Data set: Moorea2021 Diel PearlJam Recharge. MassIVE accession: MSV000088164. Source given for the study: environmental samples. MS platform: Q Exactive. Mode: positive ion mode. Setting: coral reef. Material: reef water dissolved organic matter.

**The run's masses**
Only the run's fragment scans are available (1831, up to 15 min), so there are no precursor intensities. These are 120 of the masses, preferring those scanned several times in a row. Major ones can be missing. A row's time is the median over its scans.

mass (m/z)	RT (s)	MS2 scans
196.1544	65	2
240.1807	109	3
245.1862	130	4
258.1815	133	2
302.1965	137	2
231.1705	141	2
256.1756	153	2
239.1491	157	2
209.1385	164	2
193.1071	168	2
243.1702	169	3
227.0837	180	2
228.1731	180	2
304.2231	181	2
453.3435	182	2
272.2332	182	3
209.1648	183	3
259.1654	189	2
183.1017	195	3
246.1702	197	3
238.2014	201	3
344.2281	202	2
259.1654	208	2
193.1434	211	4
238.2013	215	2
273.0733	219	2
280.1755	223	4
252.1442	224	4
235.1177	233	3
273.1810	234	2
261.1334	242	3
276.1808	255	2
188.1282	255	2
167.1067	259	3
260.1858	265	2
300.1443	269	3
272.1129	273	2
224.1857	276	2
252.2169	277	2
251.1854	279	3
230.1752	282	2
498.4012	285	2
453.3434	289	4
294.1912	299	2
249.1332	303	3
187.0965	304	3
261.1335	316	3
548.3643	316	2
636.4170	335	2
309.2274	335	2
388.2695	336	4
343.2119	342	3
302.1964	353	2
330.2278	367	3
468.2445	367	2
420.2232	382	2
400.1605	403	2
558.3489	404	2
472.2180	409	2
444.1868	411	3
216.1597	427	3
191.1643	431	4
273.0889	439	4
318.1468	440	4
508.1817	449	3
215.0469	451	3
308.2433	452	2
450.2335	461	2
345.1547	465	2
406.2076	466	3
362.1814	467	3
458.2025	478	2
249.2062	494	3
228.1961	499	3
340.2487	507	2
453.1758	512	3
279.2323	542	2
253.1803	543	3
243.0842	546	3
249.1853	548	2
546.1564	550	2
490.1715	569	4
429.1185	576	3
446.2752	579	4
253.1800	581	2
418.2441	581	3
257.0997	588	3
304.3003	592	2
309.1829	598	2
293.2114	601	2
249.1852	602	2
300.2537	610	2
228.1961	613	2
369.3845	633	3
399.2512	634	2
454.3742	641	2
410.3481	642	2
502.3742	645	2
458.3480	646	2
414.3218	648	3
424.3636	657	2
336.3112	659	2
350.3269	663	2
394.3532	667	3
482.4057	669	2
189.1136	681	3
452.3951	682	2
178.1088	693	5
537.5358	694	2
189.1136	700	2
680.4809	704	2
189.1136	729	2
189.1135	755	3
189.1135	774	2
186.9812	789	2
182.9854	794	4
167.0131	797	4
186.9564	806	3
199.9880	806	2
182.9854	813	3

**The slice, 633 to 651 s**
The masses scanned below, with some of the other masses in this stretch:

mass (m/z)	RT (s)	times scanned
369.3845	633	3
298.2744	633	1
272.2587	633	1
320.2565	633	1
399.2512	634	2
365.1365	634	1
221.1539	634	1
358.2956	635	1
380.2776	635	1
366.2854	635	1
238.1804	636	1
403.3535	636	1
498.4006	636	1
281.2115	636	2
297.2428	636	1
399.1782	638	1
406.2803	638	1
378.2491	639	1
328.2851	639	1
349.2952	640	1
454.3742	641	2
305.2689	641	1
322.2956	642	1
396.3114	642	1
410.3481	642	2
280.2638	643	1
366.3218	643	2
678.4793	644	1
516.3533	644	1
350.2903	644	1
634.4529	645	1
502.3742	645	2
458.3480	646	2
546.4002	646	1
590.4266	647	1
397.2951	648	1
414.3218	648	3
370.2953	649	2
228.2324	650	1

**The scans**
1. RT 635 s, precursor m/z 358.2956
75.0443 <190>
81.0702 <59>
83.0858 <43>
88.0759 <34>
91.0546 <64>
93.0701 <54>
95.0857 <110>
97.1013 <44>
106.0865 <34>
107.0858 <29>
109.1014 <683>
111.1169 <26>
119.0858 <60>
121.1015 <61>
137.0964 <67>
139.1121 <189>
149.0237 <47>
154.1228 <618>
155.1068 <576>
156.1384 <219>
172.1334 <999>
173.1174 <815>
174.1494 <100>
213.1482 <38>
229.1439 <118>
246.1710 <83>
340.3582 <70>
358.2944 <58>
The ion is C20H40NO4+. (p = 0.93)

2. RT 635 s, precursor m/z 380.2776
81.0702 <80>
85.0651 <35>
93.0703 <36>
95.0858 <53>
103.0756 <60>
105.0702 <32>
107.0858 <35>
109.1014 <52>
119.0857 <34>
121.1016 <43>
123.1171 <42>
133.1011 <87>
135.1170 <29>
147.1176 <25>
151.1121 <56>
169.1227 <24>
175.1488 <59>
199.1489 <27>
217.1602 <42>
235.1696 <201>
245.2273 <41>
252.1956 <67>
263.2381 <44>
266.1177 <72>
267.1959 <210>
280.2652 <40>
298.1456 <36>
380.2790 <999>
The ion is C20H39NNaO4+. Another ion of the same compound would help confirm this. (p = 0.91)

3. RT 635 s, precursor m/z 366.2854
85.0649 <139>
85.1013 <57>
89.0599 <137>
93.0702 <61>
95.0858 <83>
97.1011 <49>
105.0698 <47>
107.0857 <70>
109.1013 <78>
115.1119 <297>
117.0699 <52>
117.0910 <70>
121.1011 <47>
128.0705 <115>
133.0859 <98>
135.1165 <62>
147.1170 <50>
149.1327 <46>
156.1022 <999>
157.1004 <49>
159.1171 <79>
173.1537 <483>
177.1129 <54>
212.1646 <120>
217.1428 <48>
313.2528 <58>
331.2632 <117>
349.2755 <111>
The ion is C18H40NO6+. (p = 0.96)

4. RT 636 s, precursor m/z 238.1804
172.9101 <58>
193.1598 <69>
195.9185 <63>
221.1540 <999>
The ion is C14H24NO2+. (p = 1.00)

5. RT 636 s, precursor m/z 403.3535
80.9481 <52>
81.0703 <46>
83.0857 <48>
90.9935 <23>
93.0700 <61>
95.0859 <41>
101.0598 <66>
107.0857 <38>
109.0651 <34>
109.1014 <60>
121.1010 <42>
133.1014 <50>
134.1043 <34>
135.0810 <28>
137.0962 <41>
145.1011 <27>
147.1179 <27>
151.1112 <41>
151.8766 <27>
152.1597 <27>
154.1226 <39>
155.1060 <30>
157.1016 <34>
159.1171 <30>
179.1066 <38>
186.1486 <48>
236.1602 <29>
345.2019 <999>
By mass alone: 133.1014 C10H13+, 109.1014 C8H13+, 93.0700 C7H9+. No confident formula. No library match.

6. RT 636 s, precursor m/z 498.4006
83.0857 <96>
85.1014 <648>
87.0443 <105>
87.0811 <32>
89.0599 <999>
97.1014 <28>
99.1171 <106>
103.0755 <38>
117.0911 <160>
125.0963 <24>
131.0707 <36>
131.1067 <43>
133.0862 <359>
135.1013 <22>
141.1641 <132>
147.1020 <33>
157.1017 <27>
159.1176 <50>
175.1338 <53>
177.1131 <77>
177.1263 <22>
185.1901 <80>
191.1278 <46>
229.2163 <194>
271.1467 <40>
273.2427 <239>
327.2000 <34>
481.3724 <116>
Neutral losses: NH3 to 481.3724. [M+NH4]+ of C25H52O8; a weak lead is CCCCCCCCCCCOCCOCCOCCOCCOCCOCCOCCO or something close to it. (p = 0.51)

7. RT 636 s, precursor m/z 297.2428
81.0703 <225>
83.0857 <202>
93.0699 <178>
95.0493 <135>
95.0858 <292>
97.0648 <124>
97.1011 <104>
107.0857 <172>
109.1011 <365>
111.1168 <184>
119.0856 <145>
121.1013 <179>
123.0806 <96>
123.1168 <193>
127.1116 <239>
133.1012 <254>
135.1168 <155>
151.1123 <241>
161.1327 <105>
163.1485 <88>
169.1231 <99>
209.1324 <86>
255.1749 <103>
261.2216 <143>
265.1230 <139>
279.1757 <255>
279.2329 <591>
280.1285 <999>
Neutral losses: H2O to 279.2329, 2 H2O to 261.2216. The ion is C18H33O3+. (p = 1.00)

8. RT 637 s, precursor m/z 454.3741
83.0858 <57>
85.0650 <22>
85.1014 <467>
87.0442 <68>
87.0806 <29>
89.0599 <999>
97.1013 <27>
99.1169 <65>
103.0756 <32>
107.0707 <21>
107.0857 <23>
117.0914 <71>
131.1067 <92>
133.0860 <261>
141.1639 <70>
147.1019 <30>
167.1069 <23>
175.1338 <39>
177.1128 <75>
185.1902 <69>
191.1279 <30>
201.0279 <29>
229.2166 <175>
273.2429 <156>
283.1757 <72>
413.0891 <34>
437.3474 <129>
Neutral losses: NH3 to 437.3474. [M+NH4]+ of C23H48O7; a weak lead is CCCCCCCCCCCOCCOCCOCCOCCOCCOCCO or something close to it. (p = 0.51)

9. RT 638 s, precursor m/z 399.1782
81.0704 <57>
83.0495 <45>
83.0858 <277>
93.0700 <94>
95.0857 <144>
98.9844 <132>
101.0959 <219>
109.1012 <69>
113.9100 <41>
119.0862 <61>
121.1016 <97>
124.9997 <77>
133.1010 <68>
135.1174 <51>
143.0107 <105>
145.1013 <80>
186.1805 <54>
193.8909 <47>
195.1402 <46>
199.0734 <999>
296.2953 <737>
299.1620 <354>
Tentatively Tributyl citrate, CCCCOC(=O)CC(O)(CC(=O)OCCCC)C(=O)OCCCC (C18H32O7, [M+K]+). Another ion of the same compound would help confirm this. (p = 0.54)

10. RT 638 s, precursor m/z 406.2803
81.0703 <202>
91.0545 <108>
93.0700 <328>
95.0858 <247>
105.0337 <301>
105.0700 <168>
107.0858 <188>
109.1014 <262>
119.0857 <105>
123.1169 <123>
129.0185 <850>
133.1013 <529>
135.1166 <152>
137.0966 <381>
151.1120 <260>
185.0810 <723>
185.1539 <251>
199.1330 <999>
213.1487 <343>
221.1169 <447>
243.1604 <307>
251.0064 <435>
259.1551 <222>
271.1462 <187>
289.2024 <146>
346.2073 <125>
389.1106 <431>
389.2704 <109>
Ion formula probably C20H40NO7+. (p = 0.54)

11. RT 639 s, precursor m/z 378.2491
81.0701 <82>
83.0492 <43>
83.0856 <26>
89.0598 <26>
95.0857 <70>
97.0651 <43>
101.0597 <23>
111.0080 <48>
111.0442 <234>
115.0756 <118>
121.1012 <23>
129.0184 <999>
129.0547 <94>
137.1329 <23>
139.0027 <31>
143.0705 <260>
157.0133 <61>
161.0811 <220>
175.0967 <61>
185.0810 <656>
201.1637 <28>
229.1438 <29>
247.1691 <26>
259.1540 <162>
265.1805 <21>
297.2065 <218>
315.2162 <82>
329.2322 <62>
Elutes with scan 9, and the two masses fit one molecule, C18H32O7, as [M+K]+ there and [M+NH4]+ here. Tentatively Tributyl citrate, CCCCOC(=O)CC(O)(CC(=O)OCCCC)C(=O)OCCCC (C18H32O7, [M+NH4]+). (p = 0.59).
Ranked candidates for C18H32O7 [M+NH4]+:
  Tributyl citrate, CCCCOC(=O)CC(O)(CC(=O)OCCCC)C(=O)OCCCC, p=0.59
  tris(2-methylpropyl) 2-hydroxypropane-1,2,3-tricarboxylate, CC(C)COC(=O)CC(O)(CC(=O)OCC(C)C)C(=O)OCC(C)C, p=0.10
  CCCCOC(=O)CC(O)(CC(=O)OCC(C)C)C(=O)OCC(C)C, p=0.04
  something else, p=0.27

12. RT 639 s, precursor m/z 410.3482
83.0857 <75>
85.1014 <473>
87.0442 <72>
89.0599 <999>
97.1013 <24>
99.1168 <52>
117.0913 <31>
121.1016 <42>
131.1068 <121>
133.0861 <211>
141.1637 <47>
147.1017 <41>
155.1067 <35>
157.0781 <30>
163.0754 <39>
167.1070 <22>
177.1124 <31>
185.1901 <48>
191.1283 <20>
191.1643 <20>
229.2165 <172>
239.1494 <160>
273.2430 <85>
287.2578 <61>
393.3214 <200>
Neutral losses: NH3 to 393.3214. [M+NH4]+ of C21H44O6; a weak lead is 2-[2-[2-[2-(2-undecoxyethoxy)ethoxy]ethoxy]ethoxy]ethanol, CCCCCCCCCCCOCCOCCOCCOCCOCCO or something close to it. (p = 0.51)

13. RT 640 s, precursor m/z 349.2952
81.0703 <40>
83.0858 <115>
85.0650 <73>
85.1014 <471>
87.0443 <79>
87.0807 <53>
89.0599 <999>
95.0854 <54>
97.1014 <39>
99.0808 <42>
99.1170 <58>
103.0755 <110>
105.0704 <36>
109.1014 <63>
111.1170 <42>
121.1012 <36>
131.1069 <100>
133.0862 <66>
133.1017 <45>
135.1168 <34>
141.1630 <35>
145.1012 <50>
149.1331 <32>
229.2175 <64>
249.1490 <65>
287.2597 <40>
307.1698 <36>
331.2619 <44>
Ion C19H41O5+, likely [M+H]+ of C19H40O5; structure open. (p = 0.94).
Ranked candidates for C19H40O5 [M+H]+:
  CCCCCCCCCCOCCOCCOCCOCC(C)O (in silico), p=0.08
  CCCCCCCCCCOCC(C)OCCOCCOCCO (in silico), p=0.03
  CCCCCCCCCCOCCOCCOCCOCCCO (in silico), p=0.03
  something else, p=0.86

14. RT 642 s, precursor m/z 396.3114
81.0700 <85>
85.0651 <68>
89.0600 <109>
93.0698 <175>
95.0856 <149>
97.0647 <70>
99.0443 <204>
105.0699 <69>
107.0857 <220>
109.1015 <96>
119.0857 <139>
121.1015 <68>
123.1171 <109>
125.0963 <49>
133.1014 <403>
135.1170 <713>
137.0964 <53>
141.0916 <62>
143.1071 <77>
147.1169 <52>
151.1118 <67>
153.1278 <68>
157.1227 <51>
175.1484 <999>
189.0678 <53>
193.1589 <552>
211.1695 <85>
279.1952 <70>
The ion is C23H42NO4+. (p = 1.00)

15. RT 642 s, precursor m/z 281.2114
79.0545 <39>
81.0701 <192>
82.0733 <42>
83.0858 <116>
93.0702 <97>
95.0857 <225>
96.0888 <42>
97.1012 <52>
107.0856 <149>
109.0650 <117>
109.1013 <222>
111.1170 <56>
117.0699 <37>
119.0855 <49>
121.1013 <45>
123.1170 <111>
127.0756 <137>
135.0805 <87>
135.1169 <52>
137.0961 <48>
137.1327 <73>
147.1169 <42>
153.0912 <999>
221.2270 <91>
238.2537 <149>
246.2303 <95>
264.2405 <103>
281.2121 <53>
The ion is C17H29O3+. (p = 0.99)

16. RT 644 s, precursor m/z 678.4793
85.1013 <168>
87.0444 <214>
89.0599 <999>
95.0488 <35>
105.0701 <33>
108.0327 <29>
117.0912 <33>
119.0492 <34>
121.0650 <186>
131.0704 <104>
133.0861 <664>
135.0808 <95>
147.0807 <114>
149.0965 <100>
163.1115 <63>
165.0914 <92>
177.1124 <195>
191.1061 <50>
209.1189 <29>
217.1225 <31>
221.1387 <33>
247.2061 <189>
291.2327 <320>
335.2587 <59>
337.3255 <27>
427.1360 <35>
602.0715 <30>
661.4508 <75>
[M+NH4]+ of C35H64O11; a weak lead is CCCCCCCCCc1ccc(OCCOCCOCCOCCOCCOCCOCCOCCOCCOCCO)cc1 or something close to it. (p = 0.52). Class: Phenol ethers.
Ranked candidates for C35H64O11 [M+NH4]+:
  CCCCCCCCCc1ccc(OCCOCCOCCOCCOCCOCCOCCOCCOCCOCCO)cc1, p=0.18
  CCCCCCC(C)(C)c1ccc(OCCOCCOCCOCCOCCOCCOCCOCCOCCOCCO)cc1, p=0.14
  CC(C)CC(C)CC(C)c1ccc(OCCOCCOCCOCCOCCOCCOCCOCCOCCOCCO)cc1, p=0.06
  something else, p=0.62

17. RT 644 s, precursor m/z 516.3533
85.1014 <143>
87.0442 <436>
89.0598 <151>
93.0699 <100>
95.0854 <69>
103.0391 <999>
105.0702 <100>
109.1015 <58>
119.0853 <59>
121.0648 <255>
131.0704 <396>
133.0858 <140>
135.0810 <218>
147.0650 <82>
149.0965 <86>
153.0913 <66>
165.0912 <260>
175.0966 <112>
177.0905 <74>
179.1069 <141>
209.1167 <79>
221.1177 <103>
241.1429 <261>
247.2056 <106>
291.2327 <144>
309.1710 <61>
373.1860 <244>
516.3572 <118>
[M+NH4]+ of C27H46O8; a weak lead is CCCCCCCCCc1ccc(OCCOCCOCCOCCOCCOCC(=O)O)cc1 or something close to it. (p = 0.52).
Ranked candidates for C27H46O8 [M+NH4]+:
  CCCCCCCCCc1ccc(OCCOCCOCCOCCOCCOCC(=O)O)cc1, p=0.42
  CCC(C)CCC(CC)c1ccc(OCCOCCOCCOCCOCCOCC(=O)O)cc1, p=0.08
  something else, p=0.50

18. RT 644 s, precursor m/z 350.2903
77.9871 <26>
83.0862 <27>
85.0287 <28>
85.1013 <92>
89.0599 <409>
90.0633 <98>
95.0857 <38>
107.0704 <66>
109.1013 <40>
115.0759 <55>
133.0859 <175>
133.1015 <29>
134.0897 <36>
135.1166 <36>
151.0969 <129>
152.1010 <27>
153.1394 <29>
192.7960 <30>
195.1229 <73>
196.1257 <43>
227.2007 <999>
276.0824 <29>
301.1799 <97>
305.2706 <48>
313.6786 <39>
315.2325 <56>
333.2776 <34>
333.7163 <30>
Ion formula probably C18H40NO5+. This spectrum alone may not be enough to confirm it. Some main peaks are unassigned, so the spectrum may be mixed.

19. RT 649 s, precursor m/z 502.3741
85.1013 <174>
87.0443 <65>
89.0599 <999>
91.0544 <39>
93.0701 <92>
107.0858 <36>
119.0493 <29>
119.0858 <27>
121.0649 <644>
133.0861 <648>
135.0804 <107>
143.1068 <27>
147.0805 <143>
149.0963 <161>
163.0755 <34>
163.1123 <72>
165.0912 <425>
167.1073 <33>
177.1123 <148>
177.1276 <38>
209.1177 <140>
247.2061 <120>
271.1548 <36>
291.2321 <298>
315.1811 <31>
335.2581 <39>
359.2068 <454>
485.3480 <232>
Neutral losses: NH3 to 485.3480. Ion C27H52NO7+, likely [M+NH4]+ of C27H48O7; structure open. (p = 1.00). Class: Benzene and substituted derivatives.
Ranked candidates for C27H48O7 [M+NH4]+:
  CCCCCCC(C)(C)c1ccc(OCCOCCOCCOCCOCCOCCO)cc1, p=0.21
  CCCCCCCCCc1ccc(OCCOCCOCCOCCOCCOCCO)cc1, p=0.14
  something else, p=0.65

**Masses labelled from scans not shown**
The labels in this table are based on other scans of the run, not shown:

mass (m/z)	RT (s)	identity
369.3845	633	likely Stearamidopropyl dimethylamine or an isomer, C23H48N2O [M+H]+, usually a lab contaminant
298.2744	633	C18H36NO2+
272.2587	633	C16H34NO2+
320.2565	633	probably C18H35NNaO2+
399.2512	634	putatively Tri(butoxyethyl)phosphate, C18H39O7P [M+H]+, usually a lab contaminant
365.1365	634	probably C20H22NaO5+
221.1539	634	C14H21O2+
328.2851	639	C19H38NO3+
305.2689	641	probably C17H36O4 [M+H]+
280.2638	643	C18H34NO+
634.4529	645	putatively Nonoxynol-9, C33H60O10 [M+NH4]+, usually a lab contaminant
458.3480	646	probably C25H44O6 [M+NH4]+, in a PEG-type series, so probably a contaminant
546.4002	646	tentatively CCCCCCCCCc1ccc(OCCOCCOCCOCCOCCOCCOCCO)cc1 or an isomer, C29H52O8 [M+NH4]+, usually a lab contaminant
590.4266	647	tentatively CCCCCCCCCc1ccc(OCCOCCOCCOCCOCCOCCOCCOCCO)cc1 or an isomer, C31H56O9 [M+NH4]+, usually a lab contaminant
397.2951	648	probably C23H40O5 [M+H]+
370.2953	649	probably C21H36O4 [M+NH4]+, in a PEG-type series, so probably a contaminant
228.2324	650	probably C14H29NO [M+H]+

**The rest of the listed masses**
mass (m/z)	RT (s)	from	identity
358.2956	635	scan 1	C20H40NO4+
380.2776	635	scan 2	probably C20H39NNaO4+
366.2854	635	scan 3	C18H40NO6+
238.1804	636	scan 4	C14H24NO2+
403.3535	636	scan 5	no label
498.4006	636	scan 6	tentatively CCCCCCCCCCCOCCOCCOCCOCCOCCOCCOCCO or an isomer, C25H52O8 [M+NH4]+, usually a lab contaminant
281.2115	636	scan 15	C17H29O3+
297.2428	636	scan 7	C18H33O3+
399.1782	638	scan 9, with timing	probably [M+K]+ of the molecule that gives 378.2491 (tentatively Tributyl citrate), usually a lab contaminant
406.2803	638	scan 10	tentatively C20H40NO7+
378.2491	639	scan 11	tentatively Tributyl citrate, C18H32O7 [M+NH4]+, usually a lab contaminant
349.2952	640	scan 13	probably C19H40O5 [M+H]+
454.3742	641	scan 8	tentatively CCCCCCCCCCCOCCOCCOCCOCCOCCOCCO or an isomer, C23H48O7 [M+NH4]+, usually a lab contaminant
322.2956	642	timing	probably [M+NH4]+ of the molecule that gives 305.2689 (C17H36O4)
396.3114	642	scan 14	C23H42NO4+
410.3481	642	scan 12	tentatively 2-[2-[2-[2-(2-undecoxyethoxy)ethoxy]ethoxy]ethoxy]ethanol or an isomer, C21H44O6 [M+NH4]+, usually a lab contaminant
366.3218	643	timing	probably [M+NH4]+ of the molecule that gives 349.2952 (C19H40O5)
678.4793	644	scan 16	tentatively CCCCCCCCCc1ccc(OCCOCCOCCOCCOCCOCCOCCOCCOCCOCCO)cc1 or an isomer, C35H64O11 [M+NH4]+, usually a lab contaminant
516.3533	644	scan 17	tentatively CCCCCCCCCc1ccc(OCCOCCOCCOCCOCCOCC(=O)O)cc1 or an isomer, C27H46O8 [M+NH4]+, usually a lab contaminant
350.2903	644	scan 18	tentatively C18H40NO5+ (the spectrum may be mixed)
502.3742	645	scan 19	probably C27H48O7 [M+NH4]+, in a PEG-type series, so probably a contaminant
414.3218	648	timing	probably [M+NH4]+ of the molecule that gives 397.2951 (C23H40O5)

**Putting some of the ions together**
- At 639 s, 2 masses probably come from one molecule, tentatively Tributyl citrate (C18H32O7), usually a lab contaminant: 378.2491 [M+NH4]+ and 399.1782 [M+K]+.
- At 640 s, 2 masses probably come from one molecule, C19H40O5: 349.2952 [M+H]+ and 366.3218 [M+NH4]+.
- At 641 s, 2 masses probably come from one molecule, C17H36O4: 305.2689 [M+H]+ and 322.2956 [M+NH4]+.
- At 648 s, 2 masses probably come from one molecule, C23H40O5: 397.2951 [M+H]+ and 414.3218 [M+NH4]+.